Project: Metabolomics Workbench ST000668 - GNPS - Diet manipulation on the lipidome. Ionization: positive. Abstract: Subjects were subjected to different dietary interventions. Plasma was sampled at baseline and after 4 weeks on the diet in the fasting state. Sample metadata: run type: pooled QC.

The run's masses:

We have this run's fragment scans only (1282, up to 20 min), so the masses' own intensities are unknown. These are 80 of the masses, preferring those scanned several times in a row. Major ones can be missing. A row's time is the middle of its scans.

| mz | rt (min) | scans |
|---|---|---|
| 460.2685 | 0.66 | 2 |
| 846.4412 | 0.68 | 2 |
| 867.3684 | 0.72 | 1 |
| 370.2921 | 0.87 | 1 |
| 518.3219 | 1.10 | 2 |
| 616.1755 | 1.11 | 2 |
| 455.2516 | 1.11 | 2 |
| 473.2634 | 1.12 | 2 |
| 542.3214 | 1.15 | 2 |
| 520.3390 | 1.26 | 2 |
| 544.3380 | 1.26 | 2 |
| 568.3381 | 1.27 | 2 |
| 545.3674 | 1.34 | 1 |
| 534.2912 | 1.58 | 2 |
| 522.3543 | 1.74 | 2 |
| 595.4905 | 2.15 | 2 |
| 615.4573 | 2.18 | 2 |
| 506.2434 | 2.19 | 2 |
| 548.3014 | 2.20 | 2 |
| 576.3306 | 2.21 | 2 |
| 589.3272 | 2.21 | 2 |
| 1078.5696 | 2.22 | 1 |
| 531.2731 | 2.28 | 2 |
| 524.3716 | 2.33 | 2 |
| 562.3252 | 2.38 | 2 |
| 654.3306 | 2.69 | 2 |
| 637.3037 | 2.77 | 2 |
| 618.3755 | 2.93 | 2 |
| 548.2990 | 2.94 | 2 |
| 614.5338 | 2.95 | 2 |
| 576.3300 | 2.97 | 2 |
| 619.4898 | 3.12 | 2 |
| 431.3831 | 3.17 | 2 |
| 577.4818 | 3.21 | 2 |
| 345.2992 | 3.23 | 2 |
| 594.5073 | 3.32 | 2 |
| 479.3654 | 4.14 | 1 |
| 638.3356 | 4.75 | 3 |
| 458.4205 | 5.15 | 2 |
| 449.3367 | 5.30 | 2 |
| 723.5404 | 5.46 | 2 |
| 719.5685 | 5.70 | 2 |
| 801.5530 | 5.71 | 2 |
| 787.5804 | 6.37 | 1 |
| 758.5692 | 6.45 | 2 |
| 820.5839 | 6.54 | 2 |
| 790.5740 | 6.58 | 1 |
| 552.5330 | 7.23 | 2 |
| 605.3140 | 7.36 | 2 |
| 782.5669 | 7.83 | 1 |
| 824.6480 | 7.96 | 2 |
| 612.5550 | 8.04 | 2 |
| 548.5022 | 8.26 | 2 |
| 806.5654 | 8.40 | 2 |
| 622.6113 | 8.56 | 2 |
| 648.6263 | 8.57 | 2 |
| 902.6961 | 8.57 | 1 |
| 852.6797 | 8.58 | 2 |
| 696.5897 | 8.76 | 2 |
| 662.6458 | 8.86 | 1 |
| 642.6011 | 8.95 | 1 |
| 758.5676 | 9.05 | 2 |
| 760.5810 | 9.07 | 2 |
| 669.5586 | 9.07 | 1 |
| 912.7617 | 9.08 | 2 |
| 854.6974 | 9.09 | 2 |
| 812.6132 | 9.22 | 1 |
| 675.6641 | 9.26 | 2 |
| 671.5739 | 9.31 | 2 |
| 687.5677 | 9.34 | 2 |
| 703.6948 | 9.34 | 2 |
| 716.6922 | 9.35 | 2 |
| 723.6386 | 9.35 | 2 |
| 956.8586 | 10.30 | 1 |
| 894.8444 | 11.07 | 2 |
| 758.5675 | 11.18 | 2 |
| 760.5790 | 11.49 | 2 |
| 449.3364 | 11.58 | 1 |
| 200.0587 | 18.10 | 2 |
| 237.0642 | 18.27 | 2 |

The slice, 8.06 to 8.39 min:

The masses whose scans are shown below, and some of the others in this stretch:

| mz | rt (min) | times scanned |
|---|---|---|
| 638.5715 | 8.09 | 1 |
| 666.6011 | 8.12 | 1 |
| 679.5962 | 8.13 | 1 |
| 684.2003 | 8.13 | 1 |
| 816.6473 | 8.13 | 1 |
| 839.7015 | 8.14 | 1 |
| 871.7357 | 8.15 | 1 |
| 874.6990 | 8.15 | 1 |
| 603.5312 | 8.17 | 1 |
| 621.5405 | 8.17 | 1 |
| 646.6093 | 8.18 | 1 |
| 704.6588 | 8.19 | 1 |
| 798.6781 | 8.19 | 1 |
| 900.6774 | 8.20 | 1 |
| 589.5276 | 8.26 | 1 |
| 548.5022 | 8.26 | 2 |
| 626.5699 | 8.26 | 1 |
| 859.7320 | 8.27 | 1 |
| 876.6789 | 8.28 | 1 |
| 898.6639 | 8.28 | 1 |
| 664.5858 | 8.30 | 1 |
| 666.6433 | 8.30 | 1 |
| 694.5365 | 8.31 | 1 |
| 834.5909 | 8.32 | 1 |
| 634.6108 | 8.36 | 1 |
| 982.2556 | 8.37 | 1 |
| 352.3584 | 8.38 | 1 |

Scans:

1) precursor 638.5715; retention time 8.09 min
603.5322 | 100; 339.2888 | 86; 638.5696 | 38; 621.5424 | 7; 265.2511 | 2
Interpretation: C39H76NO5+; most likely C39H72O5 as [M+NH4]+. No structure assigned. Likely class: Glycerolipids.
Peak formulas, by exact mass:
- m/z 339.2888 C21H39O3+
- m/z 603.5322 C39H71O4+ (loss of H2O + NH3)
- m/z 621.5424 C39H73O5+ (loss of NH3)
- m/z 638.5696 precursor

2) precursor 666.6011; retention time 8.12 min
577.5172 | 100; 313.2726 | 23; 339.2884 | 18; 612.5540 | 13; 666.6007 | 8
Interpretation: Best ion formula, uncertain: C41H80NO5+.
Peak formulas, by exact mass:
- m/z 313.2726 C19H37O3+
- m/z 339.2884 C21H39O3+
- m/z 577.5172 C37H69O4+ (loss of C4H11NO)
- m/z 612.5540 C37H74NO5+ (loss of C4H6)
- m/z 666.6007 precursor

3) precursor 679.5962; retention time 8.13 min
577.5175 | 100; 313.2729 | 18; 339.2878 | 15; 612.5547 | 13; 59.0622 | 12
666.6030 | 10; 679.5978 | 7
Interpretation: Best ion formula, uncertain: C41H79N2O5+. This ion alone may not settle the call.
Peak formulas, by exact mass:
- m/z 313.2729 C19H37O3+
- m/z 339.2878 C21H39O3+
- m/z 577.5175 C37H69O4+ (loss of C4H10N2O)
- m/z 612.5547 C37H74NO5+ (loss of C4H5N)
- m/z 679.5978 precursor

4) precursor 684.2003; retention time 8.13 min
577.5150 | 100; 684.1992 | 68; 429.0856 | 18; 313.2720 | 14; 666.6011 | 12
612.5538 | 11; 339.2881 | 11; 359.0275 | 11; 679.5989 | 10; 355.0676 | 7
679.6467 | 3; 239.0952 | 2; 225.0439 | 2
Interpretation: Reads as siloxane background ion. A better scan would help confirm this.

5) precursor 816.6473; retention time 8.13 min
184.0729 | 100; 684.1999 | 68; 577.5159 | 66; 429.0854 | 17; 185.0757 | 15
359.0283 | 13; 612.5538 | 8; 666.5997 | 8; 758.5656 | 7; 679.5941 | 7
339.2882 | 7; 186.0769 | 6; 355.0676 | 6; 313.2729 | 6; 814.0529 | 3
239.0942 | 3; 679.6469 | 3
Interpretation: phosphatidylcholine; PC 38:1; C46H90NO8P; [M+H]+.
Peak formulas, by exact mass:
- m/z 184.0729 C5H15NO4P+
- m/z 313.2729 C19H37O3+
- m/z 339.2882 C21H39O3+
- m/z 577.5159 C37H69O4+
- m/z 612.5538 C37H74NO5+
- m/z 666.5997 C41H80NO5+ (loss of C5H11O3P)
- m/z 679.5941 C39H84O6P+ (loss of C7H7NO2)
- m/z 758.5656 C42H81NO8P+ (loss of C4H10)

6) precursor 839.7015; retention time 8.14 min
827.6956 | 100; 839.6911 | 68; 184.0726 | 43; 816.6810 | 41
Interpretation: A weak lead: SM 44:3;O2, C49H95N2O6P, [M+H]+.
Peak formulas, by exact mass:
- m/z 184.0726 C5H15NO4P+
- m/z 839.6911 precursor

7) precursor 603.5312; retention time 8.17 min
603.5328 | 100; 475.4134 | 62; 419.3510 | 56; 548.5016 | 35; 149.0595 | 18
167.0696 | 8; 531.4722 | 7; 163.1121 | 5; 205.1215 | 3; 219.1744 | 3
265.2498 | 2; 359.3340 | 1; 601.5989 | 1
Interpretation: Best ion formula, uncertain: C39H71O4+.
Peak formulas, by exact mass:
- m/z 149.0595 C9H9O2+
- m/z 163.1121 C11H15O+
- m/z 167.0696 C9H11O3+
- m/z 205.1215 C13H17O2+
- m/z 219.1744 C15H23O+
- m/z 419.3510 C27H47O3+ (loss of C12H24O)
- m/z 475.4134 C31H55O3+ (loss of C8H16O)
- m/z 531.4722 C35H63O3+ (loss of C4H8O)
- m/z 603.5328 precursor

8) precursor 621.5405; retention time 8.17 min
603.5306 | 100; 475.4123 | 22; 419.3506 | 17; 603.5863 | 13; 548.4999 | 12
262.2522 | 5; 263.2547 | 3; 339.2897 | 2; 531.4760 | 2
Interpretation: Appears at about the same time as scan 1, and the two masses fit one molecule, C39H72O5, as [M+NH4]+ there and [M+H]+ here. The ion is then C39H73O5+.
Peak formulas, by exact mass:
- m/z 419.3506 C27H47O3+
- m/z 475.4123 C31H55O3+ (loss of C8H18O2)
- m/z 603.5306 C39H71O4+ (loss of H2O)

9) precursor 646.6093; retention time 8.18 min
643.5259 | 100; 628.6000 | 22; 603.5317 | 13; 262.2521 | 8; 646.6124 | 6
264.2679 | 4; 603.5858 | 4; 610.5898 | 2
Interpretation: The ion is C42H80NO3+. Much of the strong signal is not assigned to this ion.

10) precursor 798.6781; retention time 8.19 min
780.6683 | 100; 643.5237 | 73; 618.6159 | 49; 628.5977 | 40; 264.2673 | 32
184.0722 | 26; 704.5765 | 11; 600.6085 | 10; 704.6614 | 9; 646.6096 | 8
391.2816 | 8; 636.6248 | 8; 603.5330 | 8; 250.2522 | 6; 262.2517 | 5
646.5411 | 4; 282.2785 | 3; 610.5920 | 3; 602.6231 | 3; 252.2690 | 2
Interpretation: Lipid: HexCer 18:1;O2/23:0 (C47H91NO8, [M+H]+).
Peak formulas, by exact mass:
- m/z 250.2522 C17H32N+
- m/z 262.2517 C18H32N+
- m/z 264.2673 C18H34N+
- m/z 391.2816 C24H39O4+
- m/z 600.6085 C41H78NO+ (loss of C6H14O7)
- m/z 618.6159 C41H80NO2+ (loss of C6H12O6)
- m/z 636.6248 C41H82NO3+ (loss of C6H10O5)
- m/z 646.6096 C42H80NO3+ (loss of C5H12O5)
- m/z 780.6683 C47H90NO7+ (loss of H2O)

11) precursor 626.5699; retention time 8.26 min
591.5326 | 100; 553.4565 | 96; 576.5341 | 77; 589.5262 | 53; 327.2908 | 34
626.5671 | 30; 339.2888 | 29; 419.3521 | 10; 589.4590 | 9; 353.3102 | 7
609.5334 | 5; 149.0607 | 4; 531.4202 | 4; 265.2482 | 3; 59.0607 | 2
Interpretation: The ion is C38H76NO5+. Likely class: Glycerolipids. A better scan would help confirm this.
Peak formulas, by exact mass:
- m/z 327.2908 C20H39O3+
- m/z 339.2888 C21H39O3+
- m/z 576.5341 C37H70NO3+
- m/z 591.5326 C38H71O4+ (loss of H2O + NH3)
- m/z 626.5671 precursor

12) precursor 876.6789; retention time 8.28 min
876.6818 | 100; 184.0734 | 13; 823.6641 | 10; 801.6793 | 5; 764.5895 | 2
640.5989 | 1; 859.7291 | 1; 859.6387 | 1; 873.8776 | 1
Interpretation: Lipid: PC O-44:6 (C52H94NO7P, [M+H]+).
Peak formulas, by exact mass:
- m/z 184.0734 C5H15NO4P+
- m/z 764.5895 C45H83NO6P+ (loss of C7H12O)
- m/z 876.6818 precursor

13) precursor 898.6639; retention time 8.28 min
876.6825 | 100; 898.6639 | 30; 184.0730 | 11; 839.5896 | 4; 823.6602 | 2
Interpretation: Comes out with scan 12, and together they fit one molecule, C52H94NO7P, as [M+H]+ there and [M+Na]+ here. That would make the ion C52H94NNaO7P+.

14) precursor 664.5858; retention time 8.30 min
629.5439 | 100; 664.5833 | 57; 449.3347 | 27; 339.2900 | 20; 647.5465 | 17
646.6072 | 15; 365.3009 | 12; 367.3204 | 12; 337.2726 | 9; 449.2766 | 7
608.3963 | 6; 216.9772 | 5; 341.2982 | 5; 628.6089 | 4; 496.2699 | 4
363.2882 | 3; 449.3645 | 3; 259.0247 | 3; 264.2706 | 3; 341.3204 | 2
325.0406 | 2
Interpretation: diacylglycerol; DG 38:3; C41H74O5; [M+NH4]+.
Peak formulas, by exact mass:
- m/z 337.2726 C21H37O3+
- m/z 339.2900 C21H39O3+
- m/z 367.3204 C23H43O3+
- m/z 664.5833 precursor

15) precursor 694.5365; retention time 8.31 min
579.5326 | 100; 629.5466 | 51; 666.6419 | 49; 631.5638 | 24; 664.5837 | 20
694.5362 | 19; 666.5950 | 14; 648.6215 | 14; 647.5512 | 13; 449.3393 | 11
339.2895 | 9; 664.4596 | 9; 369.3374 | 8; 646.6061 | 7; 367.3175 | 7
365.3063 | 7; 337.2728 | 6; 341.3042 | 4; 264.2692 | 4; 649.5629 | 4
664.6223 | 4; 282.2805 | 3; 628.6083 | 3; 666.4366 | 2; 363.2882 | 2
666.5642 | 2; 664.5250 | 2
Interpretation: Best ion formula, uncertain: C37H77NO8P+.

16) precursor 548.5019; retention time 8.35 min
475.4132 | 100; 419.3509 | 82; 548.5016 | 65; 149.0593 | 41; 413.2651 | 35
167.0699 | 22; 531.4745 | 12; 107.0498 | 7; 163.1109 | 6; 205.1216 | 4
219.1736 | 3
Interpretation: [M+NH4]+ of C35H62O3; probably Irganox 1076, CCCCCCCCCCCCCCCCCCOC(=O)CCc1cc(C(C)(C)C)c(O)c(C(C)(C)C)c1 or a near isomer. Likely class: Fatty Acyls.
Peak formulas, by exact mass:
- m/z 107.0498 C7H7O+
- m/z 149.0593 C9H9O2+
- m/z 163.1109 C11H15O+
- m/z 167.0699 C9H11O3+
- m/z 419.3509 C27H47O3+ (loss of C8H19N)
- m/z 475.4132 C31H55O3+ (loss of C4H11N)
- m/z 531.4745 C35H63O3+ (loss of NH3)
- m/z 548.5016 precursor

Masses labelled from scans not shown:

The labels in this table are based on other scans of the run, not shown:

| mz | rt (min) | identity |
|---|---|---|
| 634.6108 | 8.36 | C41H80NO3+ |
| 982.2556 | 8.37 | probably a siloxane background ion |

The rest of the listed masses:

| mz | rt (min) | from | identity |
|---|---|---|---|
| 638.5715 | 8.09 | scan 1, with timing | probably [M+NH4]+ of the molecule that gives 621.5405 (C39H72O5) |
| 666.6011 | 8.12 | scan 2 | tentatively C41H80NO5+ |
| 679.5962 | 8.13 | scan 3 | tentatively C41H79N2O5+ |
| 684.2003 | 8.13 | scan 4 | probably a siloxane background ion |
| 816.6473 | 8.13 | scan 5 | PC 38:1, C46H90NO8P [M+H]+ |
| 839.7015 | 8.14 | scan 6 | tentatively SM 44:3;O2, C49H95N2O6P [M+H]+ |
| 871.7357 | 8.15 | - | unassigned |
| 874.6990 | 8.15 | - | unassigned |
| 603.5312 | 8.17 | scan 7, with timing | probably [M+H-H2O]+ of the molecule that gives 621.5405 (C39H72O5) |
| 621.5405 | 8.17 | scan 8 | probably C39H72O5 [M+H]+ |
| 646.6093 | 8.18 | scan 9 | probably C42H80NO3+ (the spectrum may be mixed) |
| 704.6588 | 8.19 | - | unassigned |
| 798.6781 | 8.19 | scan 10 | HexCer 18:1;O2/23:0, C47H91NO8 [M+H]+ |
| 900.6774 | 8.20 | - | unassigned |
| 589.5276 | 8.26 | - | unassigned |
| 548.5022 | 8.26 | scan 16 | likely Irganox 1076 or an isomer, C35H62O3 [M+NH4]+, usually a lab contaminant |
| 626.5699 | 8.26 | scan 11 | probably C38H76NO5+ |
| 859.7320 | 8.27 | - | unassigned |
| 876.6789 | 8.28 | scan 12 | PC O-44:6, C52H94NO7P [M+H]+ |
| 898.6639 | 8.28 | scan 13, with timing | probably [M+Na]+ of the molecule that gives 876.6789 (PC O-44:6) |
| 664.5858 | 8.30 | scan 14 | DG 38:3, C41H74O5 [M+NH4]+ |
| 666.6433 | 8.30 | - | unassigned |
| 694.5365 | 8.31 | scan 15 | tentatively C37H77NO8P+ |
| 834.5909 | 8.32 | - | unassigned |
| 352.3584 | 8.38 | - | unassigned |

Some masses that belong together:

- At 8.17 min, 3 masses probably come from one molecule, C39H72O5: 621.5405 [M+H]+, 638.5715 [M+NH4]+ and 603.5312 [M+H-H2O]+.
- At 8.28 min, 2 masses probably come from one molecule, PC O-44:6 (C52H94NO7P): 876.6789 [M+H]+ and 898.6639 [M+Na]+.